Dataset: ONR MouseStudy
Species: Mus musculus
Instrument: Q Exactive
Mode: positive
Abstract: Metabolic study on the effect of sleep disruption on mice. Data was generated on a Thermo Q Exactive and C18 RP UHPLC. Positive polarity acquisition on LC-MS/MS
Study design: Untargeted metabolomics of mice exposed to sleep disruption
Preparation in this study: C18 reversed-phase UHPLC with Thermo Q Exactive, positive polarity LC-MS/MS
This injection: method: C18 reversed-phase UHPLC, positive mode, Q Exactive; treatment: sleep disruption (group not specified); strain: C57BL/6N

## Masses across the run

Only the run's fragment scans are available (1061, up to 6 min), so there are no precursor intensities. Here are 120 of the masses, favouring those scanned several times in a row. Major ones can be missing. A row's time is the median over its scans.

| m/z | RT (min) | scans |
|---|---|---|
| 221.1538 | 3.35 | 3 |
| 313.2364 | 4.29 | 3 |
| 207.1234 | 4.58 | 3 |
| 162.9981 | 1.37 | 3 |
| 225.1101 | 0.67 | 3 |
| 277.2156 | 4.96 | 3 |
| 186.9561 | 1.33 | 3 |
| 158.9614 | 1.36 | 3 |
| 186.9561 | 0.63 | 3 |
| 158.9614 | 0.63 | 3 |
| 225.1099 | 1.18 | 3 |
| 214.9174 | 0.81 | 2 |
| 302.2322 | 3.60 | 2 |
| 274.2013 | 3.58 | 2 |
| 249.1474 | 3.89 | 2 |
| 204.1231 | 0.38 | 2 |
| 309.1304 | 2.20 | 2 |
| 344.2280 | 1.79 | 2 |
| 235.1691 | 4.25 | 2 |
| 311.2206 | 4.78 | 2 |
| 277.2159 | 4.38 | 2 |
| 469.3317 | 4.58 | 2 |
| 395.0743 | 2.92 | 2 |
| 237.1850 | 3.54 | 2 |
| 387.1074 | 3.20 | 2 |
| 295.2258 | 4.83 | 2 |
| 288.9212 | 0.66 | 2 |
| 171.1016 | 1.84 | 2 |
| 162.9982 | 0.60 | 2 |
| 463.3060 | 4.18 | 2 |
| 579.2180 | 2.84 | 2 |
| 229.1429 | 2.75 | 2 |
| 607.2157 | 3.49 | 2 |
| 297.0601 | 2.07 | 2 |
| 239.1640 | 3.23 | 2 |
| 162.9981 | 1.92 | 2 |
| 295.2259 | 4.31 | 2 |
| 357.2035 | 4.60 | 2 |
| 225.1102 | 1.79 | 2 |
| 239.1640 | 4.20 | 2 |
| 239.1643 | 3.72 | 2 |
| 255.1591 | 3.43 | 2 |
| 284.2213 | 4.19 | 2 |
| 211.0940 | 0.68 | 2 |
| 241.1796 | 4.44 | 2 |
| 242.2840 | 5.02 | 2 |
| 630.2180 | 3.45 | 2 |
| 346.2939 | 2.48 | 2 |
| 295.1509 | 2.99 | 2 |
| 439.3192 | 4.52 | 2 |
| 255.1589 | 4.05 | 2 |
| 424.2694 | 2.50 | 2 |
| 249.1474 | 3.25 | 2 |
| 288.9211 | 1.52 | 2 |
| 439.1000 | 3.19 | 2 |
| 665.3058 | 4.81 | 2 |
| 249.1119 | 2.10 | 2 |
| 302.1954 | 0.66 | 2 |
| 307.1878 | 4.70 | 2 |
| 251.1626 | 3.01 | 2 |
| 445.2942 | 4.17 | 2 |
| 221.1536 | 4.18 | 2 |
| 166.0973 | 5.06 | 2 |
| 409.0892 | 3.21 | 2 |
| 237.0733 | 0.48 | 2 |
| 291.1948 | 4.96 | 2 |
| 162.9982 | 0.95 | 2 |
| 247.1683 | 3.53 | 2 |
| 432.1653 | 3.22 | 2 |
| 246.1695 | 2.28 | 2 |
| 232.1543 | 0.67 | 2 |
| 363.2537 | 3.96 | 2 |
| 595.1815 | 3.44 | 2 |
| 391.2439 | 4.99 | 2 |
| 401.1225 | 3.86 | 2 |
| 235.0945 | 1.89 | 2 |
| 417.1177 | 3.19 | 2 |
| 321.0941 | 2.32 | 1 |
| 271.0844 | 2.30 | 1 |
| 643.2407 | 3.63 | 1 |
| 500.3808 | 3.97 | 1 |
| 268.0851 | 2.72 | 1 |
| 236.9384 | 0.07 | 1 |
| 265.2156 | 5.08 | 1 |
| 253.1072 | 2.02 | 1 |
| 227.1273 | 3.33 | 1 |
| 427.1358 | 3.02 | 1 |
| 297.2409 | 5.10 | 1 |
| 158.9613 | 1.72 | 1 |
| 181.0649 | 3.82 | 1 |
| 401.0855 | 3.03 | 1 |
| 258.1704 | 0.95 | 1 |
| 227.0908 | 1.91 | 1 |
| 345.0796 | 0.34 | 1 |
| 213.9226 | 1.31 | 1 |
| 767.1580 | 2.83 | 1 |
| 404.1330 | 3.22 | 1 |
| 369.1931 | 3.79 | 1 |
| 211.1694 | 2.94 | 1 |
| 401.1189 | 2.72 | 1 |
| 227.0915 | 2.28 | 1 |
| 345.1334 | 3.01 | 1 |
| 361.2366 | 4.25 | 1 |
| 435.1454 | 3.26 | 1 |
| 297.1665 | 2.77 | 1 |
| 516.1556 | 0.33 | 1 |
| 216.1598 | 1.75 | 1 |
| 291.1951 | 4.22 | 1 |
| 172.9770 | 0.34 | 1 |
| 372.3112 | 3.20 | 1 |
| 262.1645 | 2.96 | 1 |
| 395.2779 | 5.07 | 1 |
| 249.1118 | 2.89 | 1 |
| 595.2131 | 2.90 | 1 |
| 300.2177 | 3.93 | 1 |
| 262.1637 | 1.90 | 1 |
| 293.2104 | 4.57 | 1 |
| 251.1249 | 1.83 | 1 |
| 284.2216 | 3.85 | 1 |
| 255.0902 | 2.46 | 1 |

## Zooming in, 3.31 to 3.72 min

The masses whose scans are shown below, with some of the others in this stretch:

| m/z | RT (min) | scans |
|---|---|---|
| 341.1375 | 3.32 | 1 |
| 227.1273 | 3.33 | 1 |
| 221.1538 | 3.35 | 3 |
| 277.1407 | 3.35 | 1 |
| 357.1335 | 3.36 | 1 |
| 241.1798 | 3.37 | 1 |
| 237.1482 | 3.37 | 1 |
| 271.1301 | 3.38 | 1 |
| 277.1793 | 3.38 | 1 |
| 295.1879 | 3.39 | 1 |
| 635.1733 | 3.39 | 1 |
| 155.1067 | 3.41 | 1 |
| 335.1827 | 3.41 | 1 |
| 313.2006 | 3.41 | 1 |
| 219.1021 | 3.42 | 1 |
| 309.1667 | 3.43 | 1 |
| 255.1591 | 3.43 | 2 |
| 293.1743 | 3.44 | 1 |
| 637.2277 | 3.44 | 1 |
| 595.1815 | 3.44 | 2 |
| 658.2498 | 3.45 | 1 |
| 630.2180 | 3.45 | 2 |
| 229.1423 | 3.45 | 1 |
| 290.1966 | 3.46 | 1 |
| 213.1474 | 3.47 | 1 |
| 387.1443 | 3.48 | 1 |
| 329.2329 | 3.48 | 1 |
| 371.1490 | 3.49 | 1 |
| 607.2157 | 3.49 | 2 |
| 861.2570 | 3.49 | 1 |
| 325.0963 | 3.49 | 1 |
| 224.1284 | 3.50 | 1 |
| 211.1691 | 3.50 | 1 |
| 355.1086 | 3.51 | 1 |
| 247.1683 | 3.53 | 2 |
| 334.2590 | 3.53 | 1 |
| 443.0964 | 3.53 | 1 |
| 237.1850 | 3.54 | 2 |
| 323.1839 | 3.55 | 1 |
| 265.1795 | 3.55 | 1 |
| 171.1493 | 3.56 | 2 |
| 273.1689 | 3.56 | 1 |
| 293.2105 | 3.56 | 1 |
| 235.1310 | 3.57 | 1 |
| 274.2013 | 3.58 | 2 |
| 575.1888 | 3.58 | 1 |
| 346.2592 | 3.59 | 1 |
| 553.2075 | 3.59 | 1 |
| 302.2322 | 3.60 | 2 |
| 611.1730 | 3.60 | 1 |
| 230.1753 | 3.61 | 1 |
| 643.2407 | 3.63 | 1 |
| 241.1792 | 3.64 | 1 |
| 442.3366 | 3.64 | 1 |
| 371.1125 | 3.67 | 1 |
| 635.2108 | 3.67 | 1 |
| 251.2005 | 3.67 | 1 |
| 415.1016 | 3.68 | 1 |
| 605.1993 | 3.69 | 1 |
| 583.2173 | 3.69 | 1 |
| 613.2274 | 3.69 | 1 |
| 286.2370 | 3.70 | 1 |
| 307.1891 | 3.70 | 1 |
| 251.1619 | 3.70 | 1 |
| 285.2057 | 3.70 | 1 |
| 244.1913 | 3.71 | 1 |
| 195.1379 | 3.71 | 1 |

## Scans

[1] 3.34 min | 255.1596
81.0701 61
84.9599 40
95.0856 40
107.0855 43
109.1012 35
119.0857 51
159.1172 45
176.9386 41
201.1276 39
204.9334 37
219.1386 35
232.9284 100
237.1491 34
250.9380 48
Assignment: Ion formula C14H23O4+; adduct and structure open. Confidence 0.93.
Fragment ions:
  237.1491 C14H21O3+ (loss of H2O)
  219.1386 C14H19O2+ (loss of 2 H2O)
  201.1276 C14H17O+ (loss of 3 H2O)
  159.1172 C12H15+
  119.0857 C9H11+
  109.1012 C8H13+
  107.0855 C8H11+
  95.0856 C7H11+
  81.0701 C6H9+

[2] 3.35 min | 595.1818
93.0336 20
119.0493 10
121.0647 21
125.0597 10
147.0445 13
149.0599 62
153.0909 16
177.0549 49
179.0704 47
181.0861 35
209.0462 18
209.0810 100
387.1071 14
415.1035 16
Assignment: Best ion formula, uncertain: C31H31O12+. A better scan would help confirm this. Confidence 0.71.
Fragment ions:
  415.1035 C21H19O9+
  387.1071 C20H19O8+
  209.0810 C11H13O4+
  181.0861 C10H13O3+
  179.0704 C10H11O3+
  177.0549 C10H9O3+
  153.0909 C9H13O2+
  149.0599 C9H9O2+
  147.0445 C9H7O2+
  125.0597 C7H9O2+
  121.0647 C8H9O+
  119.0493 C8H7O+
  93.0336 C6H5O+

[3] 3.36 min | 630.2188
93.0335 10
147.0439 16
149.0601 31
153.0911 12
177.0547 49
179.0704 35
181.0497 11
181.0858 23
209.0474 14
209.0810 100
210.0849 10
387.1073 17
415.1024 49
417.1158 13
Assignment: Best ion formula, uncertain: C31H36NO13+. Confidence 0.51.
Fragment ions:
  417.1158 C21H21O9+
  415.1024 C21H19O9+
  387.1073 C20H19O8+
  209.0810 C11H13O4+
  209.0474 C13H7NO2+•
  181.0858 C10H13O3+
  181.0497 C9H9O4+
  179.0704 C10H11O3+
  177.0547 C10H9O3+
  153.0911 C9H13O2+
  149.0601 C9H9O2+
  147.0439 C9H7O2+
  93.0335 C6H5O+

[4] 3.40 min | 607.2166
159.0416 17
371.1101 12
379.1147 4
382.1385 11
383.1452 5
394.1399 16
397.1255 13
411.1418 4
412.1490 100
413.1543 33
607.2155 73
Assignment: C31H36NaO11+; most likely C31H36O11 as [M+Na]+. No structure assigned. Confidence 0.96. Likely class: 2-arylbenzofuran flavonoids.
Fragment ions:
  607.2155 C31H36NaO11+ precursor
  397.1255 C20H22NaO7+
  383.1452 C20H24NaO6+
  382.1385 C20H23NaO6+•
  379.1147 C20H20NaO6+
  371.1101 C18H20NaO7+
  159.0416 C8H8NaO2+

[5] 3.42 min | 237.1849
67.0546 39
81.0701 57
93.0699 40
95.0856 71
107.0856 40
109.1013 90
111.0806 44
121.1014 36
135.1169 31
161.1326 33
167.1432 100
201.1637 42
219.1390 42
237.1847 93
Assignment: Ion formula C15H25O2+; adduct and structure open. Confidence 1.00.
Fragment ions:
  237.1847 C15H25O2+ precursor
  201.1637 C15H21+ (loss of 2 H2O)
  167.1432 C11H19O+ (loss of C4H6O)
  161.1326 C12H17+ (loss of C3H8O2)
  135.1169 C10H15+
  121.1014 C9H13+
  111.0806 C7H11O+
  109.1013 C8H13+
  107.0856 C8H11+
  95.0856 C7H11+
  93.0699 C7H9+
  81.0701 C6H9+
  67.0546 C5H7+

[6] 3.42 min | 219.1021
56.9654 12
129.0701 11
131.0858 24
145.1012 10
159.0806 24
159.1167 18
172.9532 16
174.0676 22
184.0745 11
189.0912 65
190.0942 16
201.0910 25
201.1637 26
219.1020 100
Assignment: Ion formula C13H15O3+; adduct and structure open. Confidence 0.97.
Possible structures for C13H16O4 [M+H-H2O]+ (probability):
  COc1cc(C2OCC3COCC32)ccc1O, p=11%
  COc1ccc(C2OCC3COCC32)cc1O, p=7%
  CC(=O)c1ccc2c(c1)C(O)C(C(C)(C)O)O2, p=4%
  COc1cc(C23COCC2COC3)ccc1O, p=4%
  other, p=74%
Fragment ions:
  219.1020 C13H15O3+ precursor
  201.0910 C13H13O2+ (loss of H2O)
  189.0912 C12H13O2+ (loss of CH2O)
  174.0676 C11H10O2+•
  159.0806 C11H11O+ (loss of C2H4O2)
  145.1012 C11H13+ (loss of C2H2O3)
  131.0858 C10H11+ (loss of C3H4O3)
  129.0701 C10H9+ (loss of C3H6O3)

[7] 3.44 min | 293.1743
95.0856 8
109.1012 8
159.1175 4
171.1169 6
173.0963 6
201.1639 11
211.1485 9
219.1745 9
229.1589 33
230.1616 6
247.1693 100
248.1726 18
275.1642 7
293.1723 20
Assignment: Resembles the [M+H]+ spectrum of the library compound (CC(C(=O)O)=C1CCC2(C)CCC(O)C(C)C2C1=O, m/z 267.1591); the precursor differs by +C2H2. 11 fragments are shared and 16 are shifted. Ion C17H25O4+, neutral C17H24O4. Probably C2H2 more (two carbons and a double bond); the site is not known. The link is tentative.
Fragment ions:
  293.1723 C17H25O4+ precursor
  275.1642 C17H23O3+ (loss of H2O)
  247.1693 C16H23O2+ (loss of CH2O2)
  229.1589 C16H21O+ (loss of CH2O2 + H2O)
  219.1745 C15H23O+ (loss of C2H2O3)
  211.1485 C16H19+
  201.1639 C15H21+ (loss of C2H4O4)
  173.0963 C12H13O+
  171.1169 C13H15+
  159.1175 C12H15+
  109.1012 C8H13+
  95.0856 C7H11+

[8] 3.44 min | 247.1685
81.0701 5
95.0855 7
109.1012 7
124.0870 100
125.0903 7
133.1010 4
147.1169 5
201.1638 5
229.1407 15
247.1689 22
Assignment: Ion formula C16H23O2+; adduct and structure open.

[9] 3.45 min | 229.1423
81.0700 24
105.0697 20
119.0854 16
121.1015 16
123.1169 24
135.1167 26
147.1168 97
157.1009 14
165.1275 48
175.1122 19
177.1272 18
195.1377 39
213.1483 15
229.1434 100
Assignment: Ion formula C12H21O4+; adduct and structure open. Confidence 1.00.
Fragment ions:
  229.1434 C12H21O4+ precursor
  175.1122 C12H15O+ (loss of 3 H2O)
  165.1275 C11H17O+ (loss of CH2O2 + H2O)
  157.1009 C12H13+
  147.1168 C11H15+
  135.1167 C10H15+ (loss of C2H6O4)
  123.1169 C9H15+
  121.1015 C9H13+
  119.0854 C9H11+
  105.0697 C8H9+
  81.0700 C6H9+

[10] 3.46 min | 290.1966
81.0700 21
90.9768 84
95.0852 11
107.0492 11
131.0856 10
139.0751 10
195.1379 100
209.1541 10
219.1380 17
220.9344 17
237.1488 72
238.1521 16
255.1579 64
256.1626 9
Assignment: Best ion formula, uncertain: C14H28NO5+. Confidence 0.59.
Fragment ions:
  255.1579 C14H23O4+ (loss of H2O + NH3)
  237.1488 C14H21O3+ (loss of 2 H2O + NH3)
  219.1380 C14H19O2+
  209.1541 C13H21O2+
  195.1379 C12H19O2+
  139.0751 C8H11O2+
  131.0856 C10H11+
  107.0492 C7H7O+
  95.0852 C7H11+
  81.0700 C6H9+

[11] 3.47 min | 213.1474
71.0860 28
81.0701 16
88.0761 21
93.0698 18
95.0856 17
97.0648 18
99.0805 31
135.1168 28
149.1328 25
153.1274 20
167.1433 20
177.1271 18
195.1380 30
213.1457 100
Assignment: Mass differences fit H2O to 195.1380, CH2O2 to 167.1433, C2H4O2 to 153.1274, CH2O2 + H2O to 149.1328. Low-mass fragments fit 149.1328 C11H17+, 135.1168 C10H15+, 95.0856 C7H11+, 93.0698 C7H9+, 81.0701 C6H9+, 71.0860 C5H11+.

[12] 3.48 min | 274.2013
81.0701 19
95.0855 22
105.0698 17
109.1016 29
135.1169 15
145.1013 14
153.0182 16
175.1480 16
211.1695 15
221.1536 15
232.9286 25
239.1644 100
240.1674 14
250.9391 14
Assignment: Best ion formula, uncertain: C14H28NO4+. Confidence 0.80.
Fragment ions:
  239.1644 C14H23O3+ (loss of H2O + NH3)
  221.1536 C14H21O2+ (loss of 2 H2O + NH3)
  211.1695 C13H23O2+ (loss of CH5NO2)
  175.1480 C13H19+
  145.1013 C11H13+
  135.1169 C10H15+
  109.1016 C8H13+
  105.0698 C8H9+
  95.0855 C7H11+
  81.0701 C6H9+

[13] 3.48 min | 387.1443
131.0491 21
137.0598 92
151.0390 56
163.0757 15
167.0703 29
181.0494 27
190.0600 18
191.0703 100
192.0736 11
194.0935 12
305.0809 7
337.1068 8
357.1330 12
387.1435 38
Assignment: Ion formula C21H23O7+; adduct and structure open. Confidence 1.00.
Fragment ions:
  387.1435 C21H23O7+ precursor
  357.1330 C20H21O6+ (loss of CH2O)
  337.1068 C20H17O5+
  305.0809 C19H13O4+
  194.0935 C11H14O3+•
  191.0703 C11H11O3+
  181.0494 C9H9O4+
  167.0703 C9H11O3+
  163.0757 C10H11O2+
  151.0390 C8H7O3+
  137.0598 C8H9O2+
  131.0491 C9H7O+

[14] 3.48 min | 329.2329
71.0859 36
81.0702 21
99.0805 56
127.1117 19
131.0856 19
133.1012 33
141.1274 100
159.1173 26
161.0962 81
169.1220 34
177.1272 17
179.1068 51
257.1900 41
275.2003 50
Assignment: C18H33O5+; most likely C18H32O5 as [M+H]+. No structure assigned. Confidence 0.84.
Fragment ions:
  275.2003 C18H27O2+ (loss of 3 H2O)
  257.1900 C18H25O+
  179.1068 C11H15O2+
  177.1272 C12H17O+
  169.1220 C10H17O2+
  161.0962 C11H13O+
  159.1173 C12H15+
  141.1274 C9H17O+
  133.1012 C10H13+
  131.0856 C10H11+
  127.1117 C8H15O+
  99.0805 C6H11O+
  81.0702 C6H9+
  71.0859 C5H11+

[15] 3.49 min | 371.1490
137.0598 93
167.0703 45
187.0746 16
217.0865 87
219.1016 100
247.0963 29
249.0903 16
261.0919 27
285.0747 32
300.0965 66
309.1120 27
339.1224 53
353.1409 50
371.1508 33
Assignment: Ion formula C21H23O6+; adduct and structure open. Confidence 0.99.
Fragment ions:
  371.1508 C21H23O6+ precursor
  339.1224 C20H19O5+ (loss of CH4O)
  309.1120 C19H17O4+ (loss of C2H6O2)
  285.0747 C16H13O5+ (loss of C5H10O)
  261.0919 C18H13O2+
  249.0903 C17H13O2+
  247.0963 C14H15O4+
  219.1016 C13H15O3+
  217.0865 C13H13O3+
  187.0746 C12H11O2+
  167.0703 C9H11O3+
  137.0598 C8H9O2+

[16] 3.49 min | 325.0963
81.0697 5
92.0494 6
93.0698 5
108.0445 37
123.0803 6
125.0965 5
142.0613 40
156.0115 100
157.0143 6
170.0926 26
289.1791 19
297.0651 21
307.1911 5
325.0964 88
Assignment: C13H17N4O4S+; most likely C13H16N4O4S as [M+H]+. No structure assigned. Confidence 0.96. Likely class: Benzene and substituted derivatives.
Possible structures for C13H16N4O4S [M+H]+ (probability):
  CCOc1nc(NS(=O)(=O)c2ccc(N)cc2)cc(OC)n1 (in silico), p=9%
  CCOc1cc(NS(=O)(=O)c2ccc(N)cc2)nc(OC)n1 (in silico), p=5%
  CCOc1cc(OC)nc(NS(=O)(=O)c2ccc(N)cc2)n1 (in silico), p=3%
  other, p=83%
Fragment ions:
  325.0964 C13H17N4O4S+ precursor
  297.0651 C11H13N4O4S+ (loss of C2H4)
  170.0926 C7H12N3O2+
  156.0115 C6H6NO2S+
  142.0613 C5H8N3O2+
  125.0965 C8H13O+
  123.0803 C8H11O+
  108.0445 C6H6NO+
  93.0698 C7H9+
  92.0494 C6H6N+
  81.0697 C6H9+

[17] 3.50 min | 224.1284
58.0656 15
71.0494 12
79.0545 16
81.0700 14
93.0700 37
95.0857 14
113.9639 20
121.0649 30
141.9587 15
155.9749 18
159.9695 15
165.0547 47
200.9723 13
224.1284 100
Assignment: Ion formula C12H18NO3+; adduct and structure open. Confidence 1.00.
Fragment ions:
  224.1284 C12H18NO3+ precursor
  165.0547 C9H9O3+ (loss of C3H9N)
  121.0649 C8H9O+
  95.0857 C7H11+
  93.0700 C7H9+
  81.0700 C6H9+
  79.0545 C6H7+
  71.0494 C4H7O+
  58.0656 C3H8N+

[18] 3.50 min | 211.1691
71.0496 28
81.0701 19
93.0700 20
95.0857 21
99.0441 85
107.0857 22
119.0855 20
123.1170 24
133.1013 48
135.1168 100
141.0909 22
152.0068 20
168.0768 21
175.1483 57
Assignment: Ion formula C13H23O2+; adduct and structure open. Confidence 1.00.
Fragment ions:
  175.1483 C13H19+ (loss of 2 H2O)
  141.0909 C8H13O2+ (loss of C5H10)
  135.1168 C10H15+ (loss of C3H8O2)
  133.1013 C10H13+
  123.1170 C9H15+ (loss of C4H8O2)
  107.0857 C8H11+
  99.0441 C5H7O2+
  95.0857 C7H11+
  93.0700 C7H9+
  81.0701 C6H9+
  71.0496 C4H7O+

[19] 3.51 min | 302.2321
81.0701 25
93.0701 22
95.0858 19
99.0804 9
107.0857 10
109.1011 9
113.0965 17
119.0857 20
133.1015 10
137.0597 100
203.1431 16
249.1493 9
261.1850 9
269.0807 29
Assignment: Best ion formula, uncertain: C16H32NO4+. Confidence 0.59.
Fragment ions:
  203.1431 C14H19O+
  137.0597 C8H9O2+
  133.1015 C10H13+
  119.0857 C9H11+
  113.0965 C7H13O+
  109.1011 C8H13+
  107.0857 C8H11+
  99.0804 C6H11O+
  95.0858 C7H11+
  93.0701 C7H9+
  81.0701 C6H9+

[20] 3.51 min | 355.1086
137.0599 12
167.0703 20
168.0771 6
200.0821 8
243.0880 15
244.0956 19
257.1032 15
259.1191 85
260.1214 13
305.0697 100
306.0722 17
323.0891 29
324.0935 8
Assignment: C14H19N4O5S+; most likely C14H18N4O5S as [M+H]+. No structure assigned. Confidence 0.94.
Fragment ions:
  305.0697 C13H13N4O3S+
  259.1191 C13H15N4O2+ (loss of CH4O3S)
  257.1032 C13H13N4O2+
  244.0956 C12H12N4O2+•
  243.0880 C12H11N4O2+
  200.0821 C11H10N3O+
  168.0771 C7H10N3O2+
  167.0703 C9H11O3+
  137.0599 C8H9O2+

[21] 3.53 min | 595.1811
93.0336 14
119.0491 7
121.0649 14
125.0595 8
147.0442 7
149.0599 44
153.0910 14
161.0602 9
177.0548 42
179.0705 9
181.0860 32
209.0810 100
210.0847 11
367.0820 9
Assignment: Best ion formula, uncertain: C31H31O12+. A better scan would help confirm this. Confidence 0.57.
Fragment ions:
  367.0820 C20H15O7+
  209.0810 C11H13O4+
  181.0860 C10H13O3+
  179.0705 C10H11O3+
  177.0548 C10H9O3+
  161.0602 C10H9O2+
  153.0910 C9H13O2+
  149.0599 C9H9O2+
  147.0442 C9H7O2+
  125.0595 C7H9O2+
  121.0649 C8H9O+
  119.0491 C8H7O+
  93.0336 C6H5O+

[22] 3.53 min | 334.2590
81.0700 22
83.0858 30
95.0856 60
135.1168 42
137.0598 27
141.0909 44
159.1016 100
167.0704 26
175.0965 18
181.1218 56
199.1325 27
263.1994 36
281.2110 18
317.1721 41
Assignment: C17H36NO5+; most likely C17H32O5 as [M+NH4]+. No structure assigned. Confidence 0.98.
Fragment ions:
  281.2110 C17H29O3+ (loss of 2 H2O + NH3)
  263.1994 C17H27O2+
  181.1218 C11H17O2+
  175.0965 C8H15O4+
  167.0704 C9H11O3+
  159.1016 C8H15O3+
  141.0909 C8H13O2+
  137.0598 C8H9O2+
  135.1168 C10H15+
  95.0856 C7H11+
  83.0858 C6H11+
  81.0700 C6H9+

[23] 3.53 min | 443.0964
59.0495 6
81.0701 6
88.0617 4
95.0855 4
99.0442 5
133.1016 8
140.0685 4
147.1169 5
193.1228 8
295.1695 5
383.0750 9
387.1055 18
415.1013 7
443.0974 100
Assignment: Ranked ion formulas (unconfirmed): C22H19O10+, score 0.60. Under C22H19O10+: peaks explained: 415.1013 C21H19O9+, 387.1055 C20H19O8+, 383.0750 C20H15O8+, 133.1016 C10H13+, 99.0442 C5H7O2+, 95.0855 C7H11+, 81.0701 C6H9+, 59.0495 C3H7O+. Mass differences fit CO to 415.1013, C2H4O2 to 383.0750.

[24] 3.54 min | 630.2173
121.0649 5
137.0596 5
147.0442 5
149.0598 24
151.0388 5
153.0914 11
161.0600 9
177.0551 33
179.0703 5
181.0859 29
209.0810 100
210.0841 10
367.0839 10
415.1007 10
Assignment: Best ion formula, uncertain: C31H36NO13+. Confidence 0.51.
Fragment ions:
  415.1007 C21H19O9+
  209.0810 C11H13O4+
  181.0859 C10H13O3+
  179.0703 C10H11O3+
  177.0551 C10H9O3+
  161.0600 C10H9O2+
  153.0914 C9H13O2+
  151.0388 C8H7O3+
  149.0598 C9H9O2+
  147.0442 C9H7O2+
  137.0596 C8H9O2+
  121.0649 C8H9O+

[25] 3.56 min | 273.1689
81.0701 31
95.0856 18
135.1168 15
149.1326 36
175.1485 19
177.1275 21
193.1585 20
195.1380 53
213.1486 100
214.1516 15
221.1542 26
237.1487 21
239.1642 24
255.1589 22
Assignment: C14H25O5+; most likely C14H24O5 as [M+H]+. No structure assigned. Confidence 0.82.
Possible structures for C14H24O5 [M+H]+ (probability):
  8-[5-(carboxymethyl)oxolan-2-yl]octanoic acid, O=C(O)CCCCCCCC1CCC(CC(=O)O)O1, p=34%
  other, p=66%
Fragment ions:
  255.1589 C14H23O4+ (loss of H2O)
  237.1487 C14H21O3+ (loss of 2 H2O)
  213.1486 C12H21O3+ (loss of C2H4O2)
  195.1380 C12H19O2+ (loss of C2H6O3)
  193.1585 C13H21O+ (loss of CH4O4)
  177.1275 C12H17O+
  175.1485 C13H19+
  149.1326 C11H17+
  135.1168 C10H15+
  95.0856 C7H11+
  81.0701 C6H9+

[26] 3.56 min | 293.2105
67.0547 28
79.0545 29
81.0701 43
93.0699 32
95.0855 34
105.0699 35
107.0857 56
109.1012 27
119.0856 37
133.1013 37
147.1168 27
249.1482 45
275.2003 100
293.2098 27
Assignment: Elutes with scan 14, and the two masses fit one molecule, C18H32O5, as [M+H]+ there and [M+H-2H2O]+ here. That would make the ion C18H29O3+.
Fragment ions:
  293.2098 C18H29O3+ precursor
  275.2003 C18H27O2+ (loss of H2O)
  249.1482 C15H21O3+ (loss of C3H8)
  147.1168 C11H15+
  133.1013 C10H13+
  119.0856 C9H11+
  109.1012 C8H13+
  107.0857 C8H11+
  105.0699 C8H9+
  95.0855 C7H11+
  93.0699 C7H9+
  81.0701 C6H9+
  79.0545 C6H7+
  67.0547 C5H7+

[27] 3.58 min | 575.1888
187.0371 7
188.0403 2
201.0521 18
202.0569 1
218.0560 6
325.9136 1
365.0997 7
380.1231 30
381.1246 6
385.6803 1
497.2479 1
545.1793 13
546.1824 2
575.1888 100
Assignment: C30H32NaO10+; most likely C30H32O10 as [M+Na]+. No structure assigned. This ion alone may not settle the call. Confidence 0.90.
Fragment ions:
  575.1888 C30H32NaO10+ precursor
  545.1793 C29H30NaO9+ (loss of CH2O)
  201.0521 C10H10NaO3+
  187.0371 C9H8NaO3+

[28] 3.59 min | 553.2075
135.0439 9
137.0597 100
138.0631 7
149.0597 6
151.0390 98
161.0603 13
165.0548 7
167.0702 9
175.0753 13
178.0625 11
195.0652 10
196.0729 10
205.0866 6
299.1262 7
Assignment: Comes out with scan 27, and the two masses fit one molecule, C30H32O10, as [M+Na]+ there and [M+H]+ here. That would make the ion C30H33O10+.
Fragment ions:
  299.1262 C18H19O4+
  205.0866 C12H13O3+
  195.0652 C10H11O4+
  178.0625 C10H10O3+•
  175.0753 C11H11O2+
  167.0702 C9H11O3+
  165.0548 C9H9O3+
  161.0603 C10H9O2+
  151.0390 C8H7O3+
  149.0597 C9H9O2+
  137.0597 C8H9O2+
  135.0439 C8H7O2+

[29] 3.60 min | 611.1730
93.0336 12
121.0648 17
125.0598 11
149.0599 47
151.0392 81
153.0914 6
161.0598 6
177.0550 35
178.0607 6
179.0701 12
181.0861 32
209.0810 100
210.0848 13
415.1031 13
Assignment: Best ion formula, uncertain: C31H31O13+. A better scan would help confirm this. Confidence 0.72.
Possible structures for C31H30O13 [M+H]+ (probability):
  COc1cc(C=CC(=O)OCC2OC(Oc3cc(O)c4c(c3)OC(c3ccc(O)cc3)CC4=O)C(O)C(O)C2O)ccc1O (in silico), p=12%
  other, p=88%
Fragment ions:
  415.1031 C21H19O9+
  209.0810 C11H13O4+
  181.0861 C10H13O3+
  179.0701 C10H11O3+
  177.0550 C10H9O3+
  161.0598 C10H9O2+
  153.0914 C9H13O2+
  151.0392 C8H7O3+
  149.0599 C9H9O2+
  125.0598 C7H9O2+
  121.0648 C8H9O+
  93.0336 C6H5O+

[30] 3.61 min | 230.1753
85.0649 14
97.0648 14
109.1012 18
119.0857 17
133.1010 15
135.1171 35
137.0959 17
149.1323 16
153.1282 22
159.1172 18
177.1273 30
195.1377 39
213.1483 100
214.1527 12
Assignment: Ion formula C12H24NO3+; adduct and structure open. Confidence 1.00.
Fragment ions:
  213.1483 C12H21O3+ (loss of NH3)
  195.1377 C12H19O2+ (loss of H2O + NH3)
  177.1273 C12H17O+ (loss of 2 H2O + NH3)
  159.1172 C12H15+
  153.1282 C10H17O+ (loss of C2H7NO2)
  149.1323 C11H17+
  137.0959 C9H13O+
  135.1171 C10H15+
  133.1010 C10H13+
  119.0857 C9H11+
  109.1012 C8H13+
  97.0648 C6H9O+
  85.0649 C5H9O+

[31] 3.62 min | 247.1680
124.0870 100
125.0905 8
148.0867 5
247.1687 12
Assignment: Ion formula C16H23O2+; adduct and structure open. A better scan would help confirm this.

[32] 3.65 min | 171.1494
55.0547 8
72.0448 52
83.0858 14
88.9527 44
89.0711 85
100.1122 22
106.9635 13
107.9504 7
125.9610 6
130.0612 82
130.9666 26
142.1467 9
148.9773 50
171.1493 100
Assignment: C9H19N2O+; most likely C9H18N2O as [M+H]+. No structure assigned.

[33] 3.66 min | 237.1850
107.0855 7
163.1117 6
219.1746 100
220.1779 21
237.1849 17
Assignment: C15H25O2+; most likely C15H24O2 as [M+H]+. No structure assigned. Confidence 0.97. Likely class: Prenol lipids.
Possible structures for C15H24O2 [M+H]+ (probability):
  CC1=CC2C(CC1=O)C(C)CC(O)C2C(C)C, p=24%
  Carissone, CC1=C2CC(C(C)(C)O)CCC2(C)CCC1=O, p=21%
  11-hydroxyeremophil-1(10)-en-2-one, CC1CC(=O)C=C2CCC(C(C)(C)O)CC21C, p=4%
  CC1CC(=O)C2=C1CC(C(C)(C)O)CCC2C, p=3%
  other, p=48%
Fragment ions:
  237.1849 C15H25O2+ precursor
  219.1746 C15H23O+ (loss of H2O)
  163.1117 C11H15O+ (loss of C4H10O)
  107.0855 C8H11+

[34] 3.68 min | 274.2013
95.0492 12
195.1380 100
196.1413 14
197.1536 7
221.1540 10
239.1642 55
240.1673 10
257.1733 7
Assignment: C14H28NO4+; most likely C14H24O4 as [M+NH4]+. No structure assigned. Confidence 0.99.
Fragment ions:
  257.1733 C14H25O4+ (loss of NH3)
  239.1642 C14H23O3+ (loss of H2O + NH3)
  221.1540 C14H21O2+ (loss of 2 H2O + NH3)
  197.1536 C12H21O2+ (loss of C2H7NO2)
  195.1380 C12H19O2+
  95.0492 C6H7O+

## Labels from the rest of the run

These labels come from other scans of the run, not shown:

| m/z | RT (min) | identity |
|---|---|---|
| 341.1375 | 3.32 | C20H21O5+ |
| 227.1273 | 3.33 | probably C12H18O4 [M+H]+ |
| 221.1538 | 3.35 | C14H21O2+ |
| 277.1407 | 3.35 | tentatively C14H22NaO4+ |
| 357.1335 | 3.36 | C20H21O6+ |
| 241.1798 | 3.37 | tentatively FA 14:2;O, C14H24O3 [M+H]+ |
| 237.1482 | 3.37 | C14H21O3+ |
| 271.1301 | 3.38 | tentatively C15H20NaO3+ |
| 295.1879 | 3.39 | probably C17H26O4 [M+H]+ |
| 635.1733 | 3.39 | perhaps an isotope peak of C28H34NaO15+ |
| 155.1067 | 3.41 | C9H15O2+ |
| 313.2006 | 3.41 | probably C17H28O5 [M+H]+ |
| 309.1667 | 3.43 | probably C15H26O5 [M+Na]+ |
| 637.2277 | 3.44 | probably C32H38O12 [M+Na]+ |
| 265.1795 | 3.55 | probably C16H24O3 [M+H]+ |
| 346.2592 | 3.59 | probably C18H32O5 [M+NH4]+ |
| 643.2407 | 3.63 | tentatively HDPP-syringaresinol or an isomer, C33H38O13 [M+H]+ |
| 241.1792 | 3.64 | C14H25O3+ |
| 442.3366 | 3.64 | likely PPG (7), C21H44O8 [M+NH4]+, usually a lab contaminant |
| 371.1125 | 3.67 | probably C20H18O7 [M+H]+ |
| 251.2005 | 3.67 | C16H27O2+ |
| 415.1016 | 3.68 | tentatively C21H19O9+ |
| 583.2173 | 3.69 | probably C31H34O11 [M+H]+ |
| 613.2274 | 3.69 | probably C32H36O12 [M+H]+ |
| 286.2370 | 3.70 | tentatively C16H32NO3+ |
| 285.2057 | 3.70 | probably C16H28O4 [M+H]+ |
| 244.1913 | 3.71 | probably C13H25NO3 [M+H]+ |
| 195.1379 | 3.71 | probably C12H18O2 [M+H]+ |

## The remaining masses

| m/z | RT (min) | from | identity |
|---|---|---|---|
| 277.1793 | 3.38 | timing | probably [M+H-2H2O]+ of the molecule that gives 313.2006 (C17H28O5) |
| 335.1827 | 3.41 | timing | probably [M+Na]+ of the molecule that gives 313.2006 (C17H28O5) |
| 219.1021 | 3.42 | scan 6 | C13H15O3+ |
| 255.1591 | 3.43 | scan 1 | C14H23O4+ |
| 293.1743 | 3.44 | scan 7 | probably C17H24O4 [M+H]+ |
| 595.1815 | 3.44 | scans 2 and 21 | tentatively C31H31O12+ |
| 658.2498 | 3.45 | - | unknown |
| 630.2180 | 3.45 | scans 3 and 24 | tentatively C31H36NO13+ |
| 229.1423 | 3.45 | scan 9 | C12H21O4+ |
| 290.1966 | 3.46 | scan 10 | tentatively C14H28NO5+ |
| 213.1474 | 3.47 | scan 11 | unknown |
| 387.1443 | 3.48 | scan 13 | C21H23O7+ |
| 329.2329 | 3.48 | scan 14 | probably C18H32O5 [M+H]+ |
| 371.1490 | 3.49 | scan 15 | C21H23O6+ |
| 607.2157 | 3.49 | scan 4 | probably C31H36O11 [M+Na]+ |
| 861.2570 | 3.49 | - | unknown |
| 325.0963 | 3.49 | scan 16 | probably C13H16N4O4S [M+H]+ |
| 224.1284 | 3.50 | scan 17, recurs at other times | C12H18NO3+ (perhaps background, or a peak's tail) |
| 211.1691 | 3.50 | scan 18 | C13H23O2+ |
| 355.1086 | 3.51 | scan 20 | probably C14H18N4O5S [M+H]+ |
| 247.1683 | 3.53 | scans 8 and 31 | probably C16H23O2+ |
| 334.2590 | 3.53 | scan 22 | probably C17H32O5 [M+NH4]+ |
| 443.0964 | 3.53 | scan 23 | unknown |
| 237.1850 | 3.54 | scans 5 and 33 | probably C15H24O2 [M+H]+ |
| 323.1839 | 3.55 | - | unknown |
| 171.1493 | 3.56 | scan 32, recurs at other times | probably C9H18N2O [M+H]+ (perhaps background, or a peak's tail) |
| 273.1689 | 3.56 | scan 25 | probably C14H24O5 [M+H]+ |
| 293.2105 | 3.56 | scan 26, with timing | probably [M+H-2H2O]+ of the molecule that gives 329.2329 (C18H32O5) |
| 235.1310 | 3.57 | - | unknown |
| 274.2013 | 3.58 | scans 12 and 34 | probably C14H24O4 [M+NH4]+ |
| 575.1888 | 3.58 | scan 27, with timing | probably [M+Na]+ of the molecule that gives 553.2075 (C30H32O10) |
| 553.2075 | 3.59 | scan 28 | probably C30H32O10 [M+H]+ |
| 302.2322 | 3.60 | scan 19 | tentatively C16H32NO4+ |
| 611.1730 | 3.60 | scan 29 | tentatively C31H31O13+ |
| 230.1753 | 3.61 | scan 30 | C12H24NO3+ |
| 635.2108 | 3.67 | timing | probably [M+Na]+ of the molecule that gives 613.2274 (C32H36O12) |
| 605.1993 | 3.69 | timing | probably [M+Na]+ of the molecule that gives 583.2173 (C31H34O11) |
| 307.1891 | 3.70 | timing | probably [M+Na]+ of the molecule that gives 285.2057 (C16H28O4) |
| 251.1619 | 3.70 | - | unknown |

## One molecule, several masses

- At 3.41 min, 3 masses probably come from one molecule, C17H28O5: 313.2006 [M+H]+, 335.1827 [M+Na]+ and 277.1793 [M+H-2H2O]+.
- At 3.48 min, 2 masses probably come from one molecule, C18H32O5: 329.2329 [M+H]+ and 293.2105 [M+H-2H2O]+.
- At 3.59 min, 2 masses probably come from one molecule, C30H32O10: 553.2075 [M+H]+ and 575.1888 [M+Na]+.
- At 3.69 min, 2 masses probably come from one molecule, C31H34O11: 583.2173 [M+H]+ and 605.1993 [M+Na]+.
- At 3.69 min, 2 masses probably come from one molecule, C32H36O12: 613.2274 [M+H]+ and 635.2108 [M+Na]+.
- At 3.70 min, 2 masses probably come from one molecule, C16H28O4: 285.2057 [M+H]+ and 307.1891 [M+Na]+.